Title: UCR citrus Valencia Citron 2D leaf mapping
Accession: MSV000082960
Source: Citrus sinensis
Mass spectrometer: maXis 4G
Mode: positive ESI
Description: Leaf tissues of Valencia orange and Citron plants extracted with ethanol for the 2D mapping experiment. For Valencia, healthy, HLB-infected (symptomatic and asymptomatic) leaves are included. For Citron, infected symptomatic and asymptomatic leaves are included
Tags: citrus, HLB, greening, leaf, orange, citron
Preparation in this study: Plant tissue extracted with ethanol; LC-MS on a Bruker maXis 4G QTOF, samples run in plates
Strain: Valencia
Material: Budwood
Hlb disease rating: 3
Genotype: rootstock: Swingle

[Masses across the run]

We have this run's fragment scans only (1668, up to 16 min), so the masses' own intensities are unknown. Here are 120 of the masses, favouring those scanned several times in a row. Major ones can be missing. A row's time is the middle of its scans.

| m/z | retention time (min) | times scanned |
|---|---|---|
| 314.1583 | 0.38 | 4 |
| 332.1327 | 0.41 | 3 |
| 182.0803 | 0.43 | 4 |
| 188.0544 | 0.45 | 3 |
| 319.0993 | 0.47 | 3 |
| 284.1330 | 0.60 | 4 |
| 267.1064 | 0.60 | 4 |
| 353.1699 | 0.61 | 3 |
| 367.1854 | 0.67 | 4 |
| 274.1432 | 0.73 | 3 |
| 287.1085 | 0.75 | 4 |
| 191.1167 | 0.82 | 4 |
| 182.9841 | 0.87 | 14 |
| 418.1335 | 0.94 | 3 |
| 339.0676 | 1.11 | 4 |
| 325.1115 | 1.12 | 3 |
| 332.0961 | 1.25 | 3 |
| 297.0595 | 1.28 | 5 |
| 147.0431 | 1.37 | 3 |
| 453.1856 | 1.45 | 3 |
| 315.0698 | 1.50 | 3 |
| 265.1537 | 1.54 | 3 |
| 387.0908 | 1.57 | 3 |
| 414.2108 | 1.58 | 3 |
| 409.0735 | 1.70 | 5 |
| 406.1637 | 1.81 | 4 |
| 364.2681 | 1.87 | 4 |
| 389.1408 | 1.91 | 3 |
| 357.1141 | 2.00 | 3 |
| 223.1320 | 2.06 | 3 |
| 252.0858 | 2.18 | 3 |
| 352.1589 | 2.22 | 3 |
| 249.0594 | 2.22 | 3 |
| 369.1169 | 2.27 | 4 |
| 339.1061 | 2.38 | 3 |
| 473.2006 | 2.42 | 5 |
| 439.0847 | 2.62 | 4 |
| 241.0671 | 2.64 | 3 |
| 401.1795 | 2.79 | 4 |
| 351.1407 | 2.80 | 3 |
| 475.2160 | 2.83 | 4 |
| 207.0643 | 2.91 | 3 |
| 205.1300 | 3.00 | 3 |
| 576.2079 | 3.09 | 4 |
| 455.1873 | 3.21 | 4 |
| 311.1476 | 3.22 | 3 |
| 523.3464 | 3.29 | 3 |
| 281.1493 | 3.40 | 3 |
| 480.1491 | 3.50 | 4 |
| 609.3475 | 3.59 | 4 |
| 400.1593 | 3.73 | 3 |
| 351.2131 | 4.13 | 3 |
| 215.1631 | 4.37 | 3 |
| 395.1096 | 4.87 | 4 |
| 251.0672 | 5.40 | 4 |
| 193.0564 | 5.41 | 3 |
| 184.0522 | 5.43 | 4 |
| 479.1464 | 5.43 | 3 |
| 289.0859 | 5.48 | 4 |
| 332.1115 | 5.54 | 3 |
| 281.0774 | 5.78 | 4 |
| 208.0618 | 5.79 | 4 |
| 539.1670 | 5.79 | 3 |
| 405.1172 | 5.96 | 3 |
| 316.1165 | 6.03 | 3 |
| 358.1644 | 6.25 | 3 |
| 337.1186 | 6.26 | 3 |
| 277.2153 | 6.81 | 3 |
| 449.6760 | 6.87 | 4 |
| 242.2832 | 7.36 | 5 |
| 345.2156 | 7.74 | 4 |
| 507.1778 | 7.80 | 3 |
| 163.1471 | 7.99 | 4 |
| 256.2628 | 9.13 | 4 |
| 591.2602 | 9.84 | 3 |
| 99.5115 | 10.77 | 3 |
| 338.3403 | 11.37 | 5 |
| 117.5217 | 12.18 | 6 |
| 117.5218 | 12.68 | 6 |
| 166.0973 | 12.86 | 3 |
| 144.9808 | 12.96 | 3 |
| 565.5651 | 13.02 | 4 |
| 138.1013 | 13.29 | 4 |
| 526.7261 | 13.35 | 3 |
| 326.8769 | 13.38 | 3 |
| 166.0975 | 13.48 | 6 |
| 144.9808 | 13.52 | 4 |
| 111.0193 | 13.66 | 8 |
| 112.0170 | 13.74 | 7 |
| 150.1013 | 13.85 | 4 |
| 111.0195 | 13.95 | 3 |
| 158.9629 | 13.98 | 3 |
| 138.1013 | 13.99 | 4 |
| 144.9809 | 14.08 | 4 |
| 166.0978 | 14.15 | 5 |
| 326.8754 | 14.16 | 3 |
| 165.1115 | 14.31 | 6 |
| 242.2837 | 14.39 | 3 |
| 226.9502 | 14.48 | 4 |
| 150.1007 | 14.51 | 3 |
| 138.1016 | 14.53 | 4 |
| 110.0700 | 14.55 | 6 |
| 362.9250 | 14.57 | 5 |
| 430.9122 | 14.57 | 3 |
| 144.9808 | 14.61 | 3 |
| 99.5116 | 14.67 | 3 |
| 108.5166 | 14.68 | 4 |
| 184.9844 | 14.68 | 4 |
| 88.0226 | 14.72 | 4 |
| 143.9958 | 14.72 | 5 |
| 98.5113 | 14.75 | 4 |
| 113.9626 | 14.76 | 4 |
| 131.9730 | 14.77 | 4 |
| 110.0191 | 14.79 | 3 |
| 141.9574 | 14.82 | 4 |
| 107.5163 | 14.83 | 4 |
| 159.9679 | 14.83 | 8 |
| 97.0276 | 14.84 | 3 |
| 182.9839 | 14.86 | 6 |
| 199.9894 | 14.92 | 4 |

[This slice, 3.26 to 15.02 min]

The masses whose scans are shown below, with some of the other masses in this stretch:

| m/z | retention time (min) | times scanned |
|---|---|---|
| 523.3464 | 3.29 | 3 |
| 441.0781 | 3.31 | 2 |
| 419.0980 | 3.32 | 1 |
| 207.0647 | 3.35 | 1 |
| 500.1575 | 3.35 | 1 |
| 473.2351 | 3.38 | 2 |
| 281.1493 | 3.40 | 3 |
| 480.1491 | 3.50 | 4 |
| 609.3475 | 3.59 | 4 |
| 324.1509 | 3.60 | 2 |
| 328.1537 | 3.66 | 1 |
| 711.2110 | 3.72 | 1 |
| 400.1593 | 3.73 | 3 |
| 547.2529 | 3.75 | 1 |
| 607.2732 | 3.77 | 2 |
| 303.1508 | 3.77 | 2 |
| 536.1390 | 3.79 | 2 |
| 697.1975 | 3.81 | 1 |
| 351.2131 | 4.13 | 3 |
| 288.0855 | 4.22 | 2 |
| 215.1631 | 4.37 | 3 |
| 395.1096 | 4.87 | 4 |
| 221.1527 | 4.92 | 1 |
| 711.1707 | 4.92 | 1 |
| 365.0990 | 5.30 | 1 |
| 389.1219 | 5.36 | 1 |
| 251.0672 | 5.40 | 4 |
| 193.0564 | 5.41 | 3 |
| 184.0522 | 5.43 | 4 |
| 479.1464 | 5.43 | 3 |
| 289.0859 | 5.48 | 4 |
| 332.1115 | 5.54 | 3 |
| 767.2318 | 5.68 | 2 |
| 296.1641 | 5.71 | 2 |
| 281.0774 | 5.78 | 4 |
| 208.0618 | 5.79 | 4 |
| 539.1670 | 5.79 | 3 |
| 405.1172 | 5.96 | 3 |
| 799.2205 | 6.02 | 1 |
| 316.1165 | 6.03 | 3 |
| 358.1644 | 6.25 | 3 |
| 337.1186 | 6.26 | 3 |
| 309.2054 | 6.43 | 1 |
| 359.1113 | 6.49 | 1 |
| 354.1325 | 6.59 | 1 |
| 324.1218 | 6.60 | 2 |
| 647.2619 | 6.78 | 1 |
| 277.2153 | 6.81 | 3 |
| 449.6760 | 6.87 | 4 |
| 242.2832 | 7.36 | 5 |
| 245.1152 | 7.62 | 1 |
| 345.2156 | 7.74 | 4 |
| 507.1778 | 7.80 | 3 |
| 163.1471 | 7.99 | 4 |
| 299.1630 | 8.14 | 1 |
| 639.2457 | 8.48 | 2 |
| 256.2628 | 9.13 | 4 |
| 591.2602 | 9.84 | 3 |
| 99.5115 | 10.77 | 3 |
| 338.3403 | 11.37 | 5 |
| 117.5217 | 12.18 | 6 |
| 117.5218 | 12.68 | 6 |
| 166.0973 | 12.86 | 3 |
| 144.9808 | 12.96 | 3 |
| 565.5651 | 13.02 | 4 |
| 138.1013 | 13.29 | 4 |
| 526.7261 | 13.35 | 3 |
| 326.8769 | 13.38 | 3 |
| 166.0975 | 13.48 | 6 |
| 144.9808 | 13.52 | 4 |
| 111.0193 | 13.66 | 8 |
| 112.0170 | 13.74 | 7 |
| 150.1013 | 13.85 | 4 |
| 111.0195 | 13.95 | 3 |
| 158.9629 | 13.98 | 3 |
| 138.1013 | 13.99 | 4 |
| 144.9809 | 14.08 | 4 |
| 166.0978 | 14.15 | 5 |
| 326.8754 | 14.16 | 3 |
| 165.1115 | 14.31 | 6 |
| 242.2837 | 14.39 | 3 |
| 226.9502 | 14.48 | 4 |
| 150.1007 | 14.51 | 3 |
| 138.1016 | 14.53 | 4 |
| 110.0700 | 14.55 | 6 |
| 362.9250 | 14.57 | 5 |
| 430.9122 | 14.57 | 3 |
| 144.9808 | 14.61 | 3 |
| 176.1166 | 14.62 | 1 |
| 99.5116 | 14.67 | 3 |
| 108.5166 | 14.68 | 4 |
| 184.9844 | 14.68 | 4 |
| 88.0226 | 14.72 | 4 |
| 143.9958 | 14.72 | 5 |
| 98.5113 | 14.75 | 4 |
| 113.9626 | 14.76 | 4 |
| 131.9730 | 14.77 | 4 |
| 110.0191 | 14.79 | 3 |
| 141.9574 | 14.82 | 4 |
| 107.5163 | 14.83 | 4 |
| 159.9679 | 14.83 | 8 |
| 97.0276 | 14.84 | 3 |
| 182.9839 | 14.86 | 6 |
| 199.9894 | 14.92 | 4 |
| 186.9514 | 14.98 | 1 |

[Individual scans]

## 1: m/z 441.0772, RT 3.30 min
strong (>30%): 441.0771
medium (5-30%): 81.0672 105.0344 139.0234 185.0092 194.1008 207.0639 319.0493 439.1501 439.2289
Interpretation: Tentative composition C20H18NaO10+. Another ion of the same compound would help confirm this.

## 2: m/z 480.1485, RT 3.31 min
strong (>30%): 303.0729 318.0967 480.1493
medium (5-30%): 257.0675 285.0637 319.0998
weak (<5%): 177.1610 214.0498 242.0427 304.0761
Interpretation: Ion C22H26NO11+, likely [M+H]+ of C22H25NO11; structure open. Likely class: Quinolines and derivatives.
Annotated peaks: 318.0967 = C16H16NO6+; 480.1493 = C22H26NO11+ (precursor)

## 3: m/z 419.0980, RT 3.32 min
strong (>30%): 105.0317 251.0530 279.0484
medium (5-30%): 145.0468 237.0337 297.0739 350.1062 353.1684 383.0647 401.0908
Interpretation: Ion formula C20H19O10+; adduct and structure open. A better scan would help confirm this. Some main peaks are unassigned, so the spectrum may be mixed.

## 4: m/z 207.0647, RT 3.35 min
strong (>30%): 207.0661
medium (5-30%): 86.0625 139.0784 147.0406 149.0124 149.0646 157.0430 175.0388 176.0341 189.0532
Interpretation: Ion formula C11H11O4+; adduct and structure open.

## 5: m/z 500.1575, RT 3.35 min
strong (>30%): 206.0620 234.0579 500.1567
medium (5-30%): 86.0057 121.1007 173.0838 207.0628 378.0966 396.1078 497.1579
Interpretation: No confident match or formula.

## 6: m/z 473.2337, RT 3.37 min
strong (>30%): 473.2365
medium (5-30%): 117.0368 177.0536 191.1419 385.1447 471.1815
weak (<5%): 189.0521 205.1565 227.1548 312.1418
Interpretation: Tentative composition C21H38NaO10+. Another ion of the same compound would help confirm this.

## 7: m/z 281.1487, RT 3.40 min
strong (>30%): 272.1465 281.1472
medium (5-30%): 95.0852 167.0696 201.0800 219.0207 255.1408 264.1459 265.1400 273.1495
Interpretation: Unknown.

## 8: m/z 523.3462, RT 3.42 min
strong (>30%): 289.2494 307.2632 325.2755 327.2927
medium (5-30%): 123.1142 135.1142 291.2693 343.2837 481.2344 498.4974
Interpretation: Precursor loses C6H12O6 to 343.2837.

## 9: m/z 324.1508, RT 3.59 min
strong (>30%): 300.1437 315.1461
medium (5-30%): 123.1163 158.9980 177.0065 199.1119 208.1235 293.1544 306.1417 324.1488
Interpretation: Precursor loses H2O to 306.1417.

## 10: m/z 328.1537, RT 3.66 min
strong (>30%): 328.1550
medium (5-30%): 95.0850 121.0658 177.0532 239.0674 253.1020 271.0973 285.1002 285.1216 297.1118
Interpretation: Tentative composition C19H22NO4+.
Annotated peaks: 95.0850 = C7H11+; 121.0658 = C8H9O+; 177.0532 = C10H9O3+; 271.0973 = C16H15O4+; 297.1118 = C18H17O4+; 328.1550 = C19H22NO4+ (precursor)

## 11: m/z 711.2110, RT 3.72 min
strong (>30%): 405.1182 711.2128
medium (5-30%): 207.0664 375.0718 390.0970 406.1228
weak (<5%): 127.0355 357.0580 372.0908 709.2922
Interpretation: Ion C32H39O18+, likely [M+H]+ of C32H38O18; structure open.
Annotated peaks: 207.0664 = C11H11O4+; 357.0580 = C18H13O8+; 375.0718 = C18H15O9+; 405.1182 = C20H21O9+; 711.2128 = C32H39O18+ (precursor)

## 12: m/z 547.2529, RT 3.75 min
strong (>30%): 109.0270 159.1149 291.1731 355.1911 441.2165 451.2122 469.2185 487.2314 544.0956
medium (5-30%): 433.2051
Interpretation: Tentative composition C29H39O10+.
Possible structures for C29H38O10 [M+H]+ (probability): C=C1C2CCC3(C)C(C4=CC(=O)OC4O)OC(=O)CC13OC1CC(OC(C)=O)C(C)(C)C(CC(=O)OC)C12C (15%); C=C1C2CCC3(C)C(C4=CC(O)OC4=O)OC(=O)CC13OC1CC(OC(C)=O)C(C)(C)C(CC(=O)OC)C12C (6%); COC(=O)CC1C(C)(C)C(OC(C)=O)CC2OC34CC(=O)OC(c5ccoc5)C3(C)CCC(=O)C4(O)CC21C (4%); other (75%)
Annotated peaks: 109.0270 = C6H5O2+; 291.1731 = C21H23O+; 355.1911 = C22H27O4+; 433.2051 = C20H33O10+; 451.2122 = C27H31O6+; 469.2185 = C27H33O7+; 487.2314 = C27H35O8+

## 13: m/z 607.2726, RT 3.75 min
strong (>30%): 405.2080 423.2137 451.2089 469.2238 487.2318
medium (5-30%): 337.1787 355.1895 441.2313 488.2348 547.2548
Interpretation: Ion C31H43O12+, likely [M+H]+ of C31H42O12; structure open.
Annotated peaks: 337.1787 = C22H25O3+; 355.1895 = C22H27O4+; 405.2080 = C19H33O9+; 423.2137 = C26H31O5+; 441.2313 = C19H37O11+; 487.2318 = C27H35O8+; 547.2548 = C29H39O10+

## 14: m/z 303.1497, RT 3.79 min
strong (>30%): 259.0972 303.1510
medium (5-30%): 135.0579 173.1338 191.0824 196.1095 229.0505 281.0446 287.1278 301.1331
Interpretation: No confident match or formula.

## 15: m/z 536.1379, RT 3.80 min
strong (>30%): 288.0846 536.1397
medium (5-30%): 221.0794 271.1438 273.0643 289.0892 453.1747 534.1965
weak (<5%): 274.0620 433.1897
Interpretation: Ion C24H26NO13+, likely [M+H]+ of C24H25NO13; structure open. A better scan would help confirm this.
Annotated peaks: 221.0794 = C12H13O4+; 288.0846 = C15H14NO5+; 536.1397 = C24H26NO13+ (precursor)

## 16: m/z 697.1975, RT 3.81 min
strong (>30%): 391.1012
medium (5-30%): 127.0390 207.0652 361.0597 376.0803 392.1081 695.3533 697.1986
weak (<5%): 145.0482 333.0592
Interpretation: Ion C31H37O18+, likely [M+H]+ of C31H36O18; structure open.
Possible structures for C31H36O18 [M+H]+ (probability): COc1cc(-c2oc3c(OC)c(O)c(OC)c(OC)c3c(=O)c2OC2OC(COC(=O)CC(C)(O)CC(=O)O)C(O)C(O)C2O)ccc1O (26%); other (74%)
Annotated peaks: 127.0390 = C6H7O3+; 207.0652 = C11H11O4+; 333.0592 = C16H13O8+; 361.0597 = C10H17O14+; 391.1012 = C19H19O9+; 697.1986 = C31H37O18+ (precursor)

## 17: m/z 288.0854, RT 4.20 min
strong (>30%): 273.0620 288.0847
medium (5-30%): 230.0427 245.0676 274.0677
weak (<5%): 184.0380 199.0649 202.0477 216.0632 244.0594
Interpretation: Ion C15H14NO5+, likely [M+H]+ of C15H13NO5; structure open.
Annotated peaks: 184.0380 = C11H6NO2+; 230.0427 = C12H8NO4+; 244.0594 = C13H10NO4+; 288.0847 = C15H14NO5+ (precursor)

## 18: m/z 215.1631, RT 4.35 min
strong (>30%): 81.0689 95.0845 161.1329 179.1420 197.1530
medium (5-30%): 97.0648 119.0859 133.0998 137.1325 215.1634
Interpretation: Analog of 3-hydroxylauric acid (CCCCCCCCCC(O)CC(=O)O); mass difference -2.0157, -H2. 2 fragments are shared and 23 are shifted. Likely C12H22O3, observed as [M+H]+. Most simply two fewer hydrogens (one more ring or double bond), position undetermined. The formula is firmer than the structure.
Annotated peaks: 81.0689 = C6H9+; 95.0845 = C7H11+; 97.0648 = C6H9O+; 119.0859 = C9H11+; 133.0998 = C10H13+; 137.1325 = C10H17+; 161.1329 = C12H17+; 179.1420 = C12H19O+; 197.1530 = C12H21O2+; 215.1634 = C12H23O3+ (precursor)

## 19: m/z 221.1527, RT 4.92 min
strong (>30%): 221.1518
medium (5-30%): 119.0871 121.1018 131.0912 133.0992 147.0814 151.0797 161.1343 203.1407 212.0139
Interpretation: Precursor loses H2O to 203.1407. Small ions: 121.1018 C9H13+.

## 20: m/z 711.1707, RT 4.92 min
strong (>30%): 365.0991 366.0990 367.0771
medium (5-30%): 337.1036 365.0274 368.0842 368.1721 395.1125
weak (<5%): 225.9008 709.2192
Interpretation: Tentative composition C36H32NaO14+.

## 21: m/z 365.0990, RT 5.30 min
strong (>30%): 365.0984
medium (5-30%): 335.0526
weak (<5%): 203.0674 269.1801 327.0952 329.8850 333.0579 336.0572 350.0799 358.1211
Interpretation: Ion formula C19H18NaO6+; adduct and structure open.
Annotated peaks: 203.0674 = C10H12NaO3+; 335.0526 = C17H12NaO6+; 365.0984 = C19H18NaO6+ (precursor)

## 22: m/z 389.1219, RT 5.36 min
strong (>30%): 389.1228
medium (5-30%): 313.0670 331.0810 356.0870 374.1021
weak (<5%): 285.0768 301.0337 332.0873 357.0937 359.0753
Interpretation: Artemetin, COc1ccc(-c2oc3cc(OC)c(OC)c(O)c3c(=O)c2OC)cc1OC or a close isomer (C20H20O8, [M+H]+). Likely class: Flavonoids.
Possible structures for C20H20O8 [M+H]+ (probability): Artemetin, COc1ccc(-c2oc3cc(OC)c(OC)c(O)c3c(=O)c2OC)cc1OC (21%); other (79%)
Annotated peaks: 285.0768 = C16H13O5+; 301.0337 = C15H9O7+; 331.0810 = C17H15O7+; 357.0937 = C19H17O7+; 359.0753 = C18H15O8+; 389.1228 = C20H21O8+ (precursor)

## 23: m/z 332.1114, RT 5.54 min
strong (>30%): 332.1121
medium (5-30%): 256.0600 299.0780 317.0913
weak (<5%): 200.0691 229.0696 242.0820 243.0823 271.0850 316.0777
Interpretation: Ion C17H18NO6+, likely [M+H]+ of C17H17NO6; structure open. Likely class: Quinolines and derivatives.
Annotated peaks: 200.0691 = C12H10NO2+; 229.0696 = C10H13O6+; 242.0820 = C14H12NO3+; 256.0600 = C14H10NO4+; 332.1121 = C17H18NO6+ (precursor)

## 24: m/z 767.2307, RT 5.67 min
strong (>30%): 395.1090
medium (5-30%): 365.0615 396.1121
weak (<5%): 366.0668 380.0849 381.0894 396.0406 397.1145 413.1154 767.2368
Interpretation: Ion formula C40H40NaO14+; adduct and structure open. Likely class: Flavonoids.

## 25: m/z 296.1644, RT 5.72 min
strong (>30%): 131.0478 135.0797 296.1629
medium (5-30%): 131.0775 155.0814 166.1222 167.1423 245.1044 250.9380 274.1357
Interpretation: Ion C19H22NO2+, likely [M+H]+ of C19H21NO2; structure open.
Possible structures for C19H21NO2 [M+H]+ (probability): Herclavine, COc1ccc(CCN(C)C(=O)C=Cc2ccccc2)cc1 (38%); CC(NC(=O)C=Cc1ccccc1)=C1C(=O)CC2C1C2(C)C (9%); CC(=O)C1=C(NC(=O)C=Cc2ccccc2)CC2C1C2(C)C (5%); N-(4-butoxyphenyl)-3-phenylprop-2-enamide, CCCCOc1ccc(NC(=O)C=Cc2ccccc2)cc1 (4%); other (44%)
Annotated peaks: 131.0478 = C9H7O+; 135.0797 = C9H11O+; 166.1222 = C10H16NO+; 296.1629 = C19H22NO2+ (precursor)

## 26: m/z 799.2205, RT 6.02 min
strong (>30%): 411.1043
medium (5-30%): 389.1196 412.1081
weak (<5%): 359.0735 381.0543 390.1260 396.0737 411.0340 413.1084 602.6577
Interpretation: Ion formula C40H40NaO16+; adduct and structure open. Likely class: Flavonoids.

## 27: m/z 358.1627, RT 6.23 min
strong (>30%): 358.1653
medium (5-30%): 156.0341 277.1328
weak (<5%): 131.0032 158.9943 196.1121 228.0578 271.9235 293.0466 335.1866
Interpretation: Tentative composition C20H24NO5+. A better scan would help confirm this.

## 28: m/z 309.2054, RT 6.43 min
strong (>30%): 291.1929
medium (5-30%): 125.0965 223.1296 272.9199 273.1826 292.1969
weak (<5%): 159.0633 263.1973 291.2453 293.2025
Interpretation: Ion C18H29O4+, likely [M+H]+ of C18H28O4; structure open. A better scan would help confirm this.
Annotated peaks: 125.0965 = C8H13O+; 273.1826 = C18H25O2+; 291.1929 = C18H27O3+

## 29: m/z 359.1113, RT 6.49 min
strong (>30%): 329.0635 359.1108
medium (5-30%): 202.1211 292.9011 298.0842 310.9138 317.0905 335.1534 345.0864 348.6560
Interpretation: Tentative composition C19H19O7+.

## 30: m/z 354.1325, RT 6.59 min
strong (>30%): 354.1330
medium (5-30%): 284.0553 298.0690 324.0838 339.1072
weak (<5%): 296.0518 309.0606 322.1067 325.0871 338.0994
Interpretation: Ion formula C20H20NO5+; adduct and structure open.
Annotated peaks: 284.0553 = C15H10NO5+; 298.0690 = C16H12NO5+; 322.1067 = C19H16NO4+; 324.0838 = C18H14NO5+; 338.0994 = C19H16NO5+; 354.1330 = C20H20NO5+ (precursor)

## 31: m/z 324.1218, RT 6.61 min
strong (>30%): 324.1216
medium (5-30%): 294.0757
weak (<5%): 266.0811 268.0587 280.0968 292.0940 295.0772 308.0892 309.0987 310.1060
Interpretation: Ion formula C19H18NO4+; adduct and structure open. Likely class: Quinolines and derivatives.
Annotated peaks: 266.0811 = C16H12NO3+; 268.0587 = C15H10NO4+; 280.0968 = C17H14NO3+; 292.0940 = C18H14NO3+; 294.0757 = C17H12NO4+; 308.0892 = C18H14NO4+; 324.1216 = C19H18NO4+ (precursor)

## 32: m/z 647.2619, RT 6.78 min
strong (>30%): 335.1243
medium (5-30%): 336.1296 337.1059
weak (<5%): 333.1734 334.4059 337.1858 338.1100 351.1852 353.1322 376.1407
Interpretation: Ion formula C38H40NaO8+; adduct and structure open.

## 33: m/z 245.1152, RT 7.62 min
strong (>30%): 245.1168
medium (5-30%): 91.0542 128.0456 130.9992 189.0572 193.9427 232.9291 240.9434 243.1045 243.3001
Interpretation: Ion formula C15H17O3+; adduct and structure open. A better scan would help confirm this.

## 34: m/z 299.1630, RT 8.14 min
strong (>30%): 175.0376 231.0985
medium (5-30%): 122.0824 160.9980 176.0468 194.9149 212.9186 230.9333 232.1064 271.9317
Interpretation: Ion C19H23O3+, likely [M+H]+ of C19H22O3; structure open. Some main peaks are unassigned, so the spectrum may be mixed.

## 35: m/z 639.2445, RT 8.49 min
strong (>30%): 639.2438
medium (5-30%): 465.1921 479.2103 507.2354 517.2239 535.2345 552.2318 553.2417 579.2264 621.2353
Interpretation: Ion C35H35N4O8+, likely [M+H]+ of C35H34N4O8; structure open. Likely class: Tetrapyrroles and derivatives. A better scan would help confirm this.
Annotated peaks: 553.2417 = C32H33N4O5+; 579.2264 = C33H31N4O6+; 621.2353 = C35H33N4O7+; 639.2438 = C35H35N4O8+ (precursor)

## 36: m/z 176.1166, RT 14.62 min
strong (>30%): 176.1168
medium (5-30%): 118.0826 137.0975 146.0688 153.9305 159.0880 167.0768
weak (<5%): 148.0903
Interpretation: Tentative composition C10H14N3+. A better scan would help confirm this.

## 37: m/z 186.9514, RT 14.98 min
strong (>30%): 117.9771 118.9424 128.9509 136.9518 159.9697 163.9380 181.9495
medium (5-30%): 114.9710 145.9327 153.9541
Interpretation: Likely inorganic or metal-containing ion.

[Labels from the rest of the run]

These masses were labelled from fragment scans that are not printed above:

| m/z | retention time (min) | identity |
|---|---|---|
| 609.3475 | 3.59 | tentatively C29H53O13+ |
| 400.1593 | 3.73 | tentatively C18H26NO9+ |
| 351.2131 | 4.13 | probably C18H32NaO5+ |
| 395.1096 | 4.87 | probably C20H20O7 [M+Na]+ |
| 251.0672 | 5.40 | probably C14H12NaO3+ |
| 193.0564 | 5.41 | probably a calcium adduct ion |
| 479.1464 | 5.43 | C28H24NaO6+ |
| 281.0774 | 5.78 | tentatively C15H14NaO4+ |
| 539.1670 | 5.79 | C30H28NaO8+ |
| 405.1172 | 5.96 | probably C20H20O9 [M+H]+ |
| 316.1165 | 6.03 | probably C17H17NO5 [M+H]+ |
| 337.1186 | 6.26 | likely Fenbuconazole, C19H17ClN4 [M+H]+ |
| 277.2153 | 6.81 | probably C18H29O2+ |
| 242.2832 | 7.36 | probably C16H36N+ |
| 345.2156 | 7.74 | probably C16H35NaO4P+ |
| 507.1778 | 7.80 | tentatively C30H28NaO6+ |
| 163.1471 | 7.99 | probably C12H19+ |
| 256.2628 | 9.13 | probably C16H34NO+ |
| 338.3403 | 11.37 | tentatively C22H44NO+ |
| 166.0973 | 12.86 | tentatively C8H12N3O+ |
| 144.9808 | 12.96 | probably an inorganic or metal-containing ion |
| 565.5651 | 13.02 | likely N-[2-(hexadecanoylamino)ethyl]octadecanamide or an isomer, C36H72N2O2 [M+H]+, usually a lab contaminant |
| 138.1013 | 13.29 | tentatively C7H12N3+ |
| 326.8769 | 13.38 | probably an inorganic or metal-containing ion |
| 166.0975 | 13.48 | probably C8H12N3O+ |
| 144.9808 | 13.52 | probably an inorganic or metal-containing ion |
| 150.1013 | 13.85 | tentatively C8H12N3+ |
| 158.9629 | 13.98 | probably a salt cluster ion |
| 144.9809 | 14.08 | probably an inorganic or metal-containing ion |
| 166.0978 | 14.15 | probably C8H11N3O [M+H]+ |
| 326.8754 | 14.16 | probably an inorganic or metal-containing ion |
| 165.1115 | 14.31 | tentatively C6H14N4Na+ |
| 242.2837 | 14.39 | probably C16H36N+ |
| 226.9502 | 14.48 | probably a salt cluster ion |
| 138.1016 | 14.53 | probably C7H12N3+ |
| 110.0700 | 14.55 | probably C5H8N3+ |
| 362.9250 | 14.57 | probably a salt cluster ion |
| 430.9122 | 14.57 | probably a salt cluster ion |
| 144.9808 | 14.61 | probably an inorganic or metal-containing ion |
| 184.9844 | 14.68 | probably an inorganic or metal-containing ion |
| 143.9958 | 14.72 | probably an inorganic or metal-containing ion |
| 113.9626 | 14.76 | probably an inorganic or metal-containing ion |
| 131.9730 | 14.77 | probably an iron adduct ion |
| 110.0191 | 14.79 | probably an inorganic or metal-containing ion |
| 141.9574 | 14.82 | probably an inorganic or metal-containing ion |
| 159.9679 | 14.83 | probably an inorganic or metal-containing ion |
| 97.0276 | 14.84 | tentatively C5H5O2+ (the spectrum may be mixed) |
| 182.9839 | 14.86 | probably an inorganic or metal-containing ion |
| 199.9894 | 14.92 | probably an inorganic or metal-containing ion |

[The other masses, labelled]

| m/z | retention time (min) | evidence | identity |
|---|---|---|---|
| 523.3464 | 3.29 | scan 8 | unassigned |
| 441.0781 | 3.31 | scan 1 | tentatively C20H18NaO10+ |
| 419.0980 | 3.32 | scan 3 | probably C20H19O10+ (the spectrum may be mixed) |
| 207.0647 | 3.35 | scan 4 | probably C11H11O4+ |
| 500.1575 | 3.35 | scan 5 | unassigned |
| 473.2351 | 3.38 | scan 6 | tentatively C21H38NaO10+ |
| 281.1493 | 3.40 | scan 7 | unassigned |
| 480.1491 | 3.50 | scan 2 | probably C22H25NO11 [M+H]+ |
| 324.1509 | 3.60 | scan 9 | unassigned |
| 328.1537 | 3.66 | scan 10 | tentatively C19H22NO4+ |
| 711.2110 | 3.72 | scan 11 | probably C32H38O18 [M+H]+ |
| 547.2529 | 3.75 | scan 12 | tentatively C29H39O10+ |
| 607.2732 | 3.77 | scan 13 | probably C31H42O12 [M+H]+ |
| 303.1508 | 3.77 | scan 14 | unassigned |
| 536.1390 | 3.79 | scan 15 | probably C24H25NO13 [M+H]+ |
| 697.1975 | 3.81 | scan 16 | probably C31H36O18 [M+H]+ |
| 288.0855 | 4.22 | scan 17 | probably C15H13NO5 [M+H]+ |
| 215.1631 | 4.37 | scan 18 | probably C12H22O3 [M+H]+ |
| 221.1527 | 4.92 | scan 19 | unassigned |
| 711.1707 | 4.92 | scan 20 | tentatively C36H32NaO14+ |
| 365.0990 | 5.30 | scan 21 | C19H18NaO6+ |
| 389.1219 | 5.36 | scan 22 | Artemetin or an isomer, C20H20O8 [M+H]+ |
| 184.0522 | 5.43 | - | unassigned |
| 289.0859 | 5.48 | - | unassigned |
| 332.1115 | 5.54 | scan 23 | probably C17H17NO6 [M+H]+ |
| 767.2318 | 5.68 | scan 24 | C40H40NaO14+ |
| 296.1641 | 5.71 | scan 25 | probably C19H21NO2 [M+H]+ |
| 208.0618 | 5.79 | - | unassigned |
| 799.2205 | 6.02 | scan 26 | C40H40NaO16+ |
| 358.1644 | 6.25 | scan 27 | tentatively C20H24NO5+ |
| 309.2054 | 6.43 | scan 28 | probably C18H28O4 [M+H]+ |
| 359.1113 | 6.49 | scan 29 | tentatively C19H19O7+ |
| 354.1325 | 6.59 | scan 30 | C20H20NO5+ |
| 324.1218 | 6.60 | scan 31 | C19H18NO4+ |
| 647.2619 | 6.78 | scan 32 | C38H40NaO8+ |
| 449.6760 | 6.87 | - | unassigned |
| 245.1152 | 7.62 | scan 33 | probably C15H17O3+ |
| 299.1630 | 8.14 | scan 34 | probably C19H22O3 [M+H]+ (the spectrum may be mixed) |
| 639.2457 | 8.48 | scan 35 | probably C35H34N4O8 [M+H]+ |
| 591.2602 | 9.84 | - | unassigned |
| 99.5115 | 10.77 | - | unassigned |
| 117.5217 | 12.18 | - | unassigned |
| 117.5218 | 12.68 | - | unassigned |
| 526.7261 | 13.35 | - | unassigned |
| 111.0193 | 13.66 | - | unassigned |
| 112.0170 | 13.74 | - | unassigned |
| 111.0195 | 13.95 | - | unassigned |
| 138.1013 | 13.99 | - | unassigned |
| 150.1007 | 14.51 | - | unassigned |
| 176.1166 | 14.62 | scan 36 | tentatively C10H14N3+ |
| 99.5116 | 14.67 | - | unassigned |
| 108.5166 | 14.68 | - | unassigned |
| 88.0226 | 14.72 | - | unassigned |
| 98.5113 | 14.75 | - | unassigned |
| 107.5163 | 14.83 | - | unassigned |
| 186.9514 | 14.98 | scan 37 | probably an inorganic or metal-containing ion |